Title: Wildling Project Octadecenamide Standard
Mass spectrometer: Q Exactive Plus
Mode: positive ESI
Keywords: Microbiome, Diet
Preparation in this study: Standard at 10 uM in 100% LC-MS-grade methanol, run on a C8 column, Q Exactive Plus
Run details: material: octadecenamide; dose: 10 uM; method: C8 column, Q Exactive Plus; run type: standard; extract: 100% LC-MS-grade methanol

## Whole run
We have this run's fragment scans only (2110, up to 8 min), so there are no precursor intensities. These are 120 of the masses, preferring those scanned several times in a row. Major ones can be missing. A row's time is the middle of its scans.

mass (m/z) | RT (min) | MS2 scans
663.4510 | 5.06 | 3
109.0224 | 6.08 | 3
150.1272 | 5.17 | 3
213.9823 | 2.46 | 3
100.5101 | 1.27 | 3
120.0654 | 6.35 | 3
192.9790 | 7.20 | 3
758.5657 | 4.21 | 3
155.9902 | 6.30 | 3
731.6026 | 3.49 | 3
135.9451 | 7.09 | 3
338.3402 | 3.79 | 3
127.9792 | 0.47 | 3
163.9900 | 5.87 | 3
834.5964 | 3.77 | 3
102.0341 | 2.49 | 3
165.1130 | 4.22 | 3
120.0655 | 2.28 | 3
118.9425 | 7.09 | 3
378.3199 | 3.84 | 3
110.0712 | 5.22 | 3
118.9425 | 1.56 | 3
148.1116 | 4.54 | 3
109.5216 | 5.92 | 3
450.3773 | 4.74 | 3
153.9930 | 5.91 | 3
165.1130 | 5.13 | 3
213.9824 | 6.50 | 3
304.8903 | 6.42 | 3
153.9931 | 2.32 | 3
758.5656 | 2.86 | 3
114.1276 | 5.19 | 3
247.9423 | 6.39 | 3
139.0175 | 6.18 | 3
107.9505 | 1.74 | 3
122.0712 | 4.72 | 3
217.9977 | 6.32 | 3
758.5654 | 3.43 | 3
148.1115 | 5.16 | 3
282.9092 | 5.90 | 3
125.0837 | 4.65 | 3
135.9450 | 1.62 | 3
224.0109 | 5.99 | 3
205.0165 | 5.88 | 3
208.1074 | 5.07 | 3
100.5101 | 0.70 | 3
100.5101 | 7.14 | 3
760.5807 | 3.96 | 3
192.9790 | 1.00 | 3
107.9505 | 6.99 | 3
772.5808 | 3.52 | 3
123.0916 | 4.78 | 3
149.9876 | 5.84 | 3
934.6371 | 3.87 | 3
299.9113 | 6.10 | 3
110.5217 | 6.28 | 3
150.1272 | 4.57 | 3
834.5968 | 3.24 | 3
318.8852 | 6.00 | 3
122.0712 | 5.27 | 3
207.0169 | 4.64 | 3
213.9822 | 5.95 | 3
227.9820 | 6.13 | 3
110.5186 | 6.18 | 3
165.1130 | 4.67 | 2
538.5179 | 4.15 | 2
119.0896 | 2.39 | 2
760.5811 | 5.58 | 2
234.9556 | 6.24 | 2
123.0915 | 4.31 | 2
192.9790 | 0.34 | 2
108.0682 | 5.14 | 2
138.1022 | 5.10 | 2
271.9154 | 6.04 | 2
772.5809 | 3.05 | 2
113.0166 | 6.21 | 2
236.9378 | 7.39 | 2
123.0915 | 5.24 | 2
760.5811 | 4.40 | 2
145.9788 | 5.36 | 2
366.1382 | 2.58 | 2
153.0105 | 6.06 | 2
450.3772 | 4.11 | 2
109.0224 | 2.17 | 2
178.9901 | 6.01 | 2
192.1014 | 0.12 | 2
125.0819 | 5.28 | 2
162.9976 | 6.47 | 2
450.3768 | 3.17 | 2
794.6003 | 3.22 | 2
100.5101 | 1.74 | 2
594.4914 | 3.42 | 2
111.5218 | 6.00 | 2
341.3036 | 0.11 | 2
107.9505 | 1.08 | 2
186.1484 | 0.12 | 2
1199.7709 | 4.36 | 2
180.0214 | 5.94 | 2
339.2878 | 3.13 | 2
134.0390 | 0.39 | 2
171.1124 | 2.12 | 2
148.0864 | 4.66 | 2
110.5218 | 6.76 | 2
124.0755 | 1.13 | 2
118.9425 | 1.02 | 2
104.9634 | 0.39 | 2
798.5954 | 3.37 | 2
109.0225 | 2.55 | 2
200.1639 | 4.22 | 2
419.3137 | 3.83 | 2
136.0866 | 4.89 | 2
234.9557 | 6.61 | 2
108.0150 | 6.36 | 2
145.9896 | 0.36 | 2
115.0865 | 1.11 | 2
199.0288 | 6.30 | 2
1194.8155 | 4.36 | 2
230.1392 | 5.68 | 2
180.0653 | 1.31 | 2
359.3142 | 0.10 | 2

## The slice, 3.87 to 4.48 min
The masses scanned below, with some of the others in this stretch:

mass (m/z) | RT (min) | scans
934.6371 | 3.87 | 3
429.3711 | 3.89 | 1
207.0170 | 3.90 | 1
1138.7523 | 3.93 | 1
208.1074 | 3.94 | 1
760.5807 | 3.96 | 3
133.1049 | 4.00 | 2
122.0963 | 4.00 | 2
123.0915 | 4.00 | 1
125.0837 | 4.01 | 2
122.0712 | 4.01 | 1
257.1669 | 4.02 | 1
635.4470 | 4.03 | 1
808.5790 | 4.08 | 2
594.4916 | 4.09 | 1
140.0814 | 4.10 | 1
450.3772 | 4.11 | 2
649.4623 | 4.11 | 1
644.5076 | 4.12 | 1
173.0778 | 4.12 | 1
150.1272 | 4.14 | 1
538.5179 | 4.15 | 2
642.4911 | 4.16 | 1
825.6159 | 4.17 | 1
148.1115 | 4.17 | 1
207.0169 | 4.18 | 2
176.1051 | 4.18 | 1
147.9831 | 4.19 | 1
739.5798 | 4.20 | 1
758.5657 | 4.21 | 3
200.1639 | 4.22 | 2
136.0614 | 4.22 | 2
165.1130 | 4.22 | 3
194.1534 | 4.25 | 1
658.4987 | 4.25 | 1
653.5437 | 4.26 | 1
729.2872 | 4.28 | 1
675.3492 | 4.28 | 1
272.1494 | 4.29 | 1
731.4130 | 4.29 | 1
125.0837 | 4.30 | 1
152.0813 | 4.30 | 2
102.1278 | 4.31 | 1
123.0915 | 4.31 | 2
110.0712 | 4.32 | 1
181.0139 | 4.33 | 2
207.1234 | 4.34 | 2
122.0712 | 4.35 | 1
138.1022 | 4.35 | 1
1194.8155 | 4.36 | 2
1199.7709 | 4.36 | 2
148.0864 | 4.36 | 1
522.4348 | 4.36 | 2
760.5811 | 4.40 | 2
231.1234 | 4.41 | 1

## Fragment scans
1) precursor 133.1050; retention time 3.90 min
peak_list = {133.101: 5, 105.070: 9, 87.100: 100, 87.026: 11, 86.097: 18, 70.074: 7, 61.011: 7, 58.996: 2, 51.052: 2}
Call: Precursor loses CH2O2 to 87.100. No formula scored well. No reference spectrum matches.

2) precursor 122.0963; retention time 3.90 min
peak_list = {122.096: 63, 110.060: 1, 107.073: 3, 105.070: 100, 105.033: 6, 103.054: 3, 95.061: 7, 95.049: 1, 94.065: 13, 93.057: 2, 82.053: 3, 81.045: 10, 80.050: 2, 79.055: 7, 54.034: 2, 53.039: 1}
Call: Tentatively Phenethylamine, NCCc1ccccc1 or a related isomer (C8H11N, [M+H]+). Likely class: Benzene and substituted derivatives.
Peak formulas, by exact mass:
  79.055 C6H7+ (C2H5N lost)
  94.065 C6H8N+ (C2H4 lost)
  105.070 C8H9+ (NH3 lost)
  122.096 C8H12N+ (precursor)
Ranked candidates for C8H11N [M+H]+:
  Phenethylamine, NCCc1ccccc1: 0.45
  something else: 0.55

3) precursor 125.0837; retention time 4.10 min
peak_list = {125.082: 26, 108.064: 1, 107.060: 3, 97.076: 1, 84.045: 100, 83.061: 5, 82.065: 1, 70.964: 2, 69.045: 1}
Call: Fragments with one fitting formula: 84.045 C4H6NO+, 83.061 C4H7N2+. No formula scored well. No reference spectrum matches.

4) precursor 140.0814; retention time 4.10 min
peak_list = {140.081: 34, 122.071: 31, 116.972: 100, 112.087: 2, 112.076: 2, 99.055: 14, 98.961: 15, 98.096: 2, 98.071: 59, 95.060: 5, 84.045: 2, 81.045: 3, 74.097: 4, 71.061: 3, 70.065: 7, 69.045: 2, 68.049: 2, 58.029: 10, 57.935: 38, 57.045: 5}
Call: C6H10N3O+; most likely C6H9N3O as [M+H]+. No structure assigned.

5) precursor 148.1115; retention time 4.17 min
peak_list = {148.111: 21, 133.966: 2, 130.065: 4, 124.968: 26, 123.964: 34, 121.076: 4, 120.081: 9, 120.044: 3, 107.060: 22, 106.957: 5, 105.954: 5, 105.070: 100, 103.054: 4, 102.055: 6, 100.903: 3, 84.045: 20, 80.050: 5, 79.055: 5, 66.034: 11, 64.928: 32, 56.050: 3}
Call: Composition C10H14N+; not identified further.

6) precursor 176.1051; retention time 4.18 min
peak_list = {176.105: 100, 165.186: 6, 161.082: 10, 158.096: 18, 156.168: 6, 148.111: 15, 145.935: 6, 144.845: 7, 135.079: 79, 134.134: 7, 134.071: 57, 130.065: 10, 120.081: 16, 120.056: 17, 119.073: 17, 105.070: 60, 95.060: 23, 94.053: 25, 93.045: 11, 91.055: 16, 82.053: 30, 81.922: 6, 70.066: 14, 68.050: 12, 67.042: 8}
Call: Precursor loses H2O to 158.096, CO to 148.111. Fragments with one fitting formula: 161.082 C8H9N4+, 158.096 C11H12N+, 148.111 C10H14N+, 134.071 C7H8N3+, 130.065 C9H8N+, 120.081 C8H10N+, 120.056 C6H6N3+, 105.070 C8H9+, 70.066 C4H8N+, 68.050 C4H6N+. No formula scored well. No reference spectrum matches.

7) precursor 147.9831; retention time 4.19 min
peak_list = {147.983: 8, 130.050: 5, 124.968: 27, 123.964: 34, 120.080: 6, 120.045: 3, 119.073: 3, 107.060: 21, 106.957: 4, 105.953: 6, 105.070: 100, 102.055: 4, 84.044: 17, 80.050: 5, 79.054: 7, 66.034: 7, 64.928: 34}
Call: Likely inorganic or metal-containing ion.

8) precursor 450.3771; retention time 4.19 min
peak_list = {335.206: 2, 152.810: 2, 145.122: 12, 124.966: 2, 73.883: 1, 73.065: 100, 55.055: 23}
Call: C24H52NO6+; most likely C24H48O6 as [M+NH4]+. No structure assigned.
Peak formulas, by exact mass:
  55.055 C4H7+
  73.065 C4H9O+
  145.122 C8H17O2+
Ranked candidates for C24H48O6 [M+NH4]+:
  1,6,11,16,21,26-hexaoxacyclotriacontane, C1CCOCCCCOCCCCOCCCCOCCCCOCCCCOC1: 0.48
  something else: 0.52

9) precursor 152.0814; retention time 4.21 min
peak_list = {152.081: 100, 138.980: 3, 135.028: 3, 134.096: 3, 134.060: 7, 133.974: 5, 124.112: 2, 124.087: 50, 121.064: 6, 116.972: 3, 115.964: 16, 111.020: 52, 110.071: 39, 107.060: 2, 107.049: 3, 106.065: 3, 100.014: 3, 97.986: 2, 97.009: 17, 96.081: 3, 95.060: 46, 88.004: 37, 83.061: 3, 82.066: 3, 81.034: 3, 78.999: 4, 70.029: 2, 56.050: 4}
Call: Ion formula probably C7H10N3O+.

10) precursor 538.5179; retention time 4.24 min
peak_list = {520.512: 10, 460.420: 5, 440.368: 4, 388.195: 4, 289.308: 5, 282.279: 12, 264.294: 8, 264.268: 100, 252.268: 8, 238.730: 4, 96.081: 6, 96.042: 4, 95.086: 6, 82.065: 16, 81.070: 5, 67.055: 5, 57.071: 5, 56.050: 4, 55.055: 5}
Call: Cer 18:1;O2/16:0, C34H67NO3, [M+H]+; ceramide by its class-specific fragments.
Peak formulas, by exact mass:
  55.055 C4H7+
  57.071 C4H9+
  67.055 C5H7+
  81.070 C6H9+
  82.065 C5H8N+
  95.086 C7H11+
  96.081 C6H10N+
  252.268 C17H34N+
  264.268 C18H34N+
  282.279 C18H36NO+

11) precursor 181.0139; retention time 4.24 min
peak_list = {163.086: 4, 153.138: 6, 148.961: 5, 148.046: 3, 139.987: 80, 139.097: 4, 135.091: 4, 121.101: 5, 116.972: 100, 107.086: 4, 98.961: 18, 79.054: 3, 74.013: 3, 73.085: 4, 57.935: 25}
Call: Likely inorganic or metal-containing ion.

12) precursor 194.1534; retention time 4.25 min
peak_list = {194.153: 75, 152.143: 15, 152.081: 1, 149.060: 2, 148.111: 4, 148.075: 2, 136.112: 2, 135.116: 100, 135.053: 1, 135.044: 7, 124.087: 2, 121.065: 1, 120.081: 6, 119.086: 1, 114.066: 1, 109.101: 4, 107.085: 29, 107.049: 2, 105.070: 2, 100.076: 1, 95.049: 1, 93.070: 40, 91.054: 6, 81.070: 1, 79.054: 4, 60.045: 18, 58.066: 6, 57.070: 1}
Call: Composition C12H20NO+; not identified further.
Peak formulas, by exact mass:
  58.066 C3H8N+ (C9H12O lost)
  60.045 C2H6NO+ (C10H14 lost)
  91.054 C7H7+ (C5H13NO lost)
  93.070 C7H9+ (C5H11NO lost)
  107.085 C8H11+ (C4H9NO lost)
  120.081 C8H10N+ (C4H10O lost)
  135.116 C10H15+ (C2H5NO lost)
  152.143 C10H18N+ (C2H2O lost)
  194.153 C12H20NO+ (precursor)

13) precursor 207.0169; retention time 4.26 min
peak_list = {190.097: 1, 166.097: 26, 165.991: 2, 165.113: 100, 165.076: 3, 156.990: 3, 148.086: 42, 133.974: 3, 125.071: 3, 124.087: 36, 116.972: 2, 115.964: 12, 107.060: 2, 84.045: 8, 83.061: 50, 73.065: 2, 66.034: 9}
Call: Fragments with one fitting formula: 84.045 C4H6NO+, 83.061 C4H7N2+, 66.034 C4H4N+. No formula scored well. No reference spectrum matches.

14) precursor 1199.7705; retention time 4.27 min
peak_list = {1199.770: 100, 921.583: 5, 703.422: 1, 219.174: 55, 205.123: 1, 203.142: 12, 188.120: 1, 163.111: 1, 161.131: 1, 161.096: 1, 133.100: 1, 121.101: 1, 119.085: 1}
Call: [M+Na]+ of C73H108O12: Antioxidant 1010, CC(C)(C)c1cc(CCC(=O)OCC(COC(=O)CCc2cc(C(C)(C)C)c(O)c(C(C)(C)C)c2)(COC(=O)CCc2cc(C(C)(C)C)c(O)c(C(C)(C)C)c2)COC(=O)CCc2cc(C(C)(C)C)c(O)c(C(C)(C)C)c2)cc(C(C)(C)C)c1O.
Peak formulas, by exact mass:
  203.142 C14H19O+
  219.174 C15H23O+
  1199.770 C73H108NaO12+ (precursor)
Ranked candidates for C73H108O12 [M+Na]+:
  Antioxidant 1010, CC(C)(C)c1cc(CCC(=O)OCC(COC(=O)CCc2cc(C(C)(C)C)c(O)c(C(C)(C)C)c2)(COC(=O)CCc2cc(C(C)(C)C)c(O)c(C(C)(C)C)c2)COC(=O)CCc2cc(C(C)(C)C)c(O)c(C(C)(C)C)c2)cc(C(C)(C)C)c1O: 0.93
  something else: 0.07

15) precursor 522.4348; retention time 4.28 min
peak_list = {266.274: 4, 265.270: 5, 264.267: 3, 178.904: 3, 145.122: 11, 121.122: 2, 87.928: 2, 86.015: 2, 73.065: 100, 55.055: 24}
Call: Ranked ion formulas (unconfirmed): C28H60NO7+ 0.65. If C28H60NO7+: fragments: 145.122 C8H17O2+, 73.065 C4H9O+, 55.055 C4H7+. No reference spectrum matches.

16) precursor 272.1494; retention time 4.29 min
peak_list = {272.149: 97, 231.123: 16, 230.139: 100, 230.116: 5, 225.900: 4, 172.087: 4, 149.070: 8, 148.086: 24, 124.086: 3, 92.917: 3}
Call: Precursor loses C2H2O to 230.139. Ranked ion formulas (unconfirmed): C14H18N5O+ 0.90; C13H22NO5+ 0.08. If right, neutral C14H17N5O, [M+H]+. If C14H18N5O+: assigned ions: 231.123 C12H15N4O+, 230.139 C12H16N5+, 149.070 C8H9N2O+, 148.086 C8H10N3+. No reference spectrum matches.

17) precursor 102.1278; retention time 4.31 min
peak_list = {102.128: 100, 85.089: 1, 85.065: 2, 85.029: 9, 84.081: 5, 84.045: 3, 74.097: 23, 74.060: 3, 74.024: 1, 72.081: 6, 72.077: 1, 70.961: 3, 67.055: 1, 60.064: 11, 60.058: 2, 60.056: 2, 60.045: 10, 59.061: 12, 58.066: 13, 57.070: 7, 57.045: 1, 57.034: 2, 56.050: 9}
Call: Precursor loses C2H4 to 74.097, C2H7N to 57.070. Fragments with one fitting formula: 74.097 C4H12N+, 72.081 C4H10N+, 58.066 C3H8N+, 57.070 C4H9+. No formula scored well. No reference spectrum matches.

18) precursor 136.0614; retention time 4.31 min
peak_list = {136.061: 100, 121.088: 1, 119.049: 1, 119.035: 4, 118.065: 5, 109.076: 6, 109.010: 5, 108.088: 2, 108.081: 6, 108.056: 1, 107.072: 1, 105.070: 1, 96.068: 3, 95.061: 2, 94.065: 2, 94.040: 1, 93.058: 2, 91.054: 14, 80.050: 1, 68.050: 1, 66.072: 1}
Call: Ion formula probably C5H6N5+. This spectrum alone may not be enough to confirm it.

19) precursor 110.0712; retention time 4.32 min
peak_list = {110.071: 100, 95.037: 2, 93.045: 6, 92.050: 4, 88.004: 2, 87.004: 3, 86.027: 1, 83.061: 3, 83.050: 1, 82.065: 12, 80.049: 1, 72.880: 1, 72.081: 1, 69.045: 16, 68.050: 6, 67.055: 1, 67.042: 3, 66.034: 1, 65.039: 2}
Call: Composition C5H8N3+; not identified further.
Peak formulas, by exact mass:
  66.034 C4H4N+ (CH4N2 lost)
  68.050 C4H6N+ (CH2N2 lost)
  69.045 C3H5N2+ (C2H3N lost)
  83.061 C4H7N2+ (HCN lost)
  93.045 C5H5N2+ (NH3 lost)
  110.071 C5H8N3+ (precursor)

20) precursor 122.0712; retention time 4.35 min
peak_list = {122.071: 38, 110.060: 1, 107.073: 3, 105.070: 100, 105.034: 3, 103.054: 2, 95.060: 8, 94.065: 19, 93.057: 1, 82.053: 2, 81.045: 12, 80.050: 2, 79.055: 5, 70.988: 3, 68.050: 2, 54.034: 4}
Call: C6H8N3+; most likely C6H7N3 as [M+H]+. No structure assigned.

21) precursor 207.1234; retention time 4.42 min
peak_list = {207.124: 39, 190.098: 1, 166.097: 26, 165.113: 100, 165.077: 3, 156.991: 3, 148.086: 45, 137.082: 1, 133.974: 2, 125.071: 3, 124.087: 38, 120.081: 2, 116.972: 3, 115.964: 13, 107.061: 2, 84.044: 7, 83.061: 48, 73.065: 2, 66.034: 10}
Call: Composition C10H15N4O+; not identified further.
Peak formulas, by exact mass:
  66.034 C4H4N+ (C6H11N3O lost)
  83.061 C4H7N2+ (C6H8N2O lost)
  84.044 C4H6NO+ (C6H9N3 lost)
  124.087 C6H10N3+ (C4H5NO lost)
  148.086 C8H10N3+ (C2H5NO lost)
  165.113 C8H13N4+ (C2H2O lost)
  166.097 C8H12N3O+ (C2H3N lost)
  207.124 C10H15N4O+ (precursor)

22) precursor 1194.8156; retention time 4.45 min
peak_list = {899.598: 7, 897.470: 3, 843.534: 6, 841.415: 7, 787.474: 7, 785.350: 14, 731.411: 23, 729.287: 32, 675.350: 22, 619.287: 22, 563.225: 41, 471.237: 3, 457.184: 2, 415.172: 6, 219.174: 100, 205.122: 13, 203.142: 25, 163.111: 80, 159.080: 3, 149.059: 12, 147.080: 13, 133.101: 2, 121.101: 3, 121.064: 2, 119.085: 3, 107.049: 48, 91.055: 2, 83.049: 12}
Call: Comes out with scan 14, and together they fit one molecule, C73H108O12, as [M+Na]+ there and [M+NH4]+ here. Likely Antioxidant 1010, CC(C)(C)c1cc(CCC(=O)OCC(COC(=O)CCc2cc(C(C)(C)C)c(O)c(C(C)(C)C)c2)(COC(=O)CCc2cc(C(C)(C)C)c(O)c(C(C)(C)C)c2)COC(=O)CCc2cc(C(C)(C)C)c(O)c(C(C)(C)C)c2)cc(C(C)(C)C)c1O (C73H108O12, [M+NH4]+).
Peak formulas, by exact mass:
  83.049 C5H7O+
  107.049 C7H7O+ hydroxybenzyl
  147.080 C10H11O+
  149.059 C9H9O2+
  163.111 C11H15O+
  203.142 C14H19O+
  205.122 C13H17O2+
  219.174 C15H23O+
  675.350 C40H51O9+
  729.287 C41H45O12+
  731.411 C44H59O9+
  785.350 C45H53O12+
  787.474 C48H67O9+
  841.415 C49H61O12+
Ranked candidates for C73H108O12 [M+NH4]+:
  Antioxidant 1010, CC(C)(C)c1cc(CCC(=O)OCC(COC(=O)CCc2cc(C(C)(C)C)c(O)c(C(C)(C)C)c2)(COC(=O)CCc2cc(C(C)(C)C)c(O)c(C(C)(C)C)c2)COC(=O)CCc2cc(C(C)(C)C)c(O)c(C(C)(C)C)c2)cc(C(C)(C)C)c1O: 0.85
  something else: 0.15

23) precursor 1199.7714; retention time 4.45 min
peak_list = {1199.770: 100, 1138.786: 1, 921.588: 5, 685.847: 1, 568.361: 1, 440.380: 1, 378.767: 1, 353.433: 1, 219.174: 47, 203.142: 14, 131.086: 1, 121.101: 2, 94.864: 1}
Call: [M+Na]+ of C73H108O12: Antioxidant 1010, CC(C)(C)c1cc(CCC(=O)OCC(COC(=O)CCc2cc(C(C)(C)C)c(O)c(C(C)(C)C)c2)(COC(=O)CCc2cc(C(C)(C)C)c(O)c(C(C)(C)C)c2)COC(=O)CCc2cc(C(C)(C)C)c(O)c(C(C)(C)C)c2)cc(C(C)(C)C)c1O.
Peak formulas, by exact mass:
  121.101 C9H13+
  203.142 C14H19O+
  219.174 C15H23O+
  1199.770 C73H108NaO12+ (precursor)
Ranked candidates for C73H108O12 [M+Na]+:
  Antioxidant 1010, CC(C)(C)c1cc(CCC(=O)OCC(COC(=O)CCc2cc(C(C)(C)C)c(O)c(C(C)(C)C)c2)(COC(=O)CCc2cc(C(C)(C)C)c(O)c(C(C)(C)C)c2)COC(=O)CCc2cc(C(C)(C)C)c(O)c(C(C)(C)C)c2)cc(C(C)(C)C)c1O: 0.93
  something else: 0.07

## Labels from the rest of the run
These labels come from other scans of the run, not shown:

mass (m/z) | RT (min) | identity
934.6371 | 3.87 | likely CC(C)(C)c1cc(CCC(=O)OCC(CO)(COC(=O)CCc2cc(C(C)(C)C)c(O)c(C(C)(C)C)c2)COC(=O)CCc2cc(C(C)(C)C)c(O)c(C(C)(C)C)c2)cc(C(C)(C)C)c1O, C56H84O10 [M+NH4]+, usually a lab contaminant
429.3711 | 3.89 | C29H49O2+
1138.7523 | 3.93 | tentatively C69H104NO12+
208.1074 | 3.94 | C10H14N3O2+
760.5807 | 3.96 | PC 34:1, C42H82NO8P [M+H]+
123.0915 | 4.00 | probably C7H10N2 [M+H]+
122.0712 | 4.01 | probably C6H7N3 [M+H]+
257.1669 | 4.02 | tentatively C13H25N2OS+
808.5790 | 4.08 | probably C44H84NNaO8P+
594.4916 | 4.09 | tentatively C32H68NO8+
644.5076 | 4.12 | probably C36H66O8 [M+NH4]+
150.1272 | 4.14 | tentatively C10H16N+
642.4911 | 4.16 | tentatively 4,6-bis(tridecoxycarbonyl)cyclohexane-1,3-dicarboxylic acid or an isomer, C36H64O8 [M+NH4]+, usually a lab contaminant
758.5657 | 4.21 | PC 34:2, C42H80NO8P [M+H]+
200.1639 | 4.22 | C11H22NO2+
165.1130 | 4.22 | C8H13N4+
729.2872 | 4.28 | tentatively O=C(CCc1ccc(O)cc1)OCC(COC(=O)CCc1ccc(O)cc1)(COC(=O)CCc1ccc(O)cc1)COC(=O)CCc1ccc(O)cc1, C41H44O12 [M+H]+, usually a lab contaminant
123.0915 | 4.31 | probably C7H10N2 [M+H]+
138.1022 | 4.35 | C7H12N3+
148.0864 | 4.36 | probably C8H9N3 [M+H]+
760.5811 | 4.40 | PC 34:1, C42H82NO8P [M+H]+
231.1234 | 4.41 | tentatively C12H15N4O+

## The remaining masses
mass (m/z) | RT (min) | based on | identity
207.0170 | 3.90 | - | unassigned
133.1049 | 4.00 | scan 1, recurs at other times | unassigned (perhaps background, or a peak's tail)
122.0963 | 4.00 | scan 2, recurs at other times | tentatively Phenethylamine or an isomer, C8H11N [M+H]+ (perhaps background, or a peak's tail)
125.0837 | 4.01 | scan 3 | unassigned
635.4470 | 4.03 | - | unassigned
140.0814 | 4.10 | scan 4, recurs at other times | probably C6H9N3O [M+H]+ (perhaps background, or a peak's tail)
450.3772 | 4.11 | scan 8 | probably C24H48O6 [M+NH4]+
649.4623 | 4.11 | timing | probably [M+Na]+ of the molecule that gives 644.5076 (C36H66O8)
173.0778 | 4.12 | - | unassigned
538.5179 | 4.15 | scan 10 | Cer 18:1;O2/16:0, C34H67NO3 [M+H]+
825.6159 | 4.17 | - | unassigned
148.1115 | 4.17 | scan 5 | probably C10H14N+
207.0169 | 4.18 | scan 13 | unassigned
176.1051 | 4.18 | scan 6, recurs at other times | unassigned (perhaps background, or a peak's tail)
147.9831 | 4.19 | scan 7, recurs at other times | probably an inorganic or metal-containing ion (perhaps background, or a peak's tail)
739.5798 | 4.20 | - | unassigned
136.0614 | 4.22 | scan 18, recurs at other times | tentatively C5H6N5+ (perhaps background, or a peak's tail)
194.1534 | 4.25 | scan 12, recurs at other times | C12H20NO+ (perhaps background, or a peak's tail)
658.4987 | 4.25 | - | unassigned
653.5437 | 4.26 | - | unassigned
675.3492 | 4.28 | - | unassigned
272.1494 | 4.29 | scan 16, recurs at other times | unassigned (perhaps background, or a peak's tail)
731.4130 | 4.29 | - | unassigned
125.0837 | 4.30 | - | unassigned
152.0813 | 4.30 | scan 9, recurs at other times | tentatively C7H10N3O+ (perhaps background, or a peak's tail)
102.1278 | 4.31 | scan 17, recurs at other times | unassigned (perhaps background, or a peak's tail)
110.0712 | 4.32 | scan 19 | C5H8N3+
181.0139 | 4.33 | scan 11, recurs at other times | probably an inorganic or metal-containing ion (perhaps background, or a peak's tail)
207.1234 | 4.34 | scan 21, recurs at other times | C10H15N4O+ (perhaps background, or a peak's tail)
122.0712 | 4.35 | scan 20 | probably C6H7N3 [M+H]+
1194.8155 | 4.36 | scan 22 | likely Antioxidant 1010, C73H108O12 [M+NH4]+, usually a lab contaminant
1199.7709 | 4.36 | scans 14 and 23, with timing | probably [M+Na]+ of the molecule that gives 1194.8155 (likely Antioxidant 1010), usually a lab contaminant
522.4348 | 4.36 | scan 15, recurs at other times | unassigned (perhaps background, or a peak's tail)

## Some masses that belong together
- At 4.12 min, 2 masses probably come from one molecule, C36H66O8: 644.5076 [M+NH4]+ and 649.4623 [M+Na]+.
- At 4.36 min, 2 masses probably come from one molecule, likely Antioxidant 1010 (C73H108O12), usually a lab contaminant: 1194.8155 [M+NH4]+ and 1199.7709 [M+Na]+.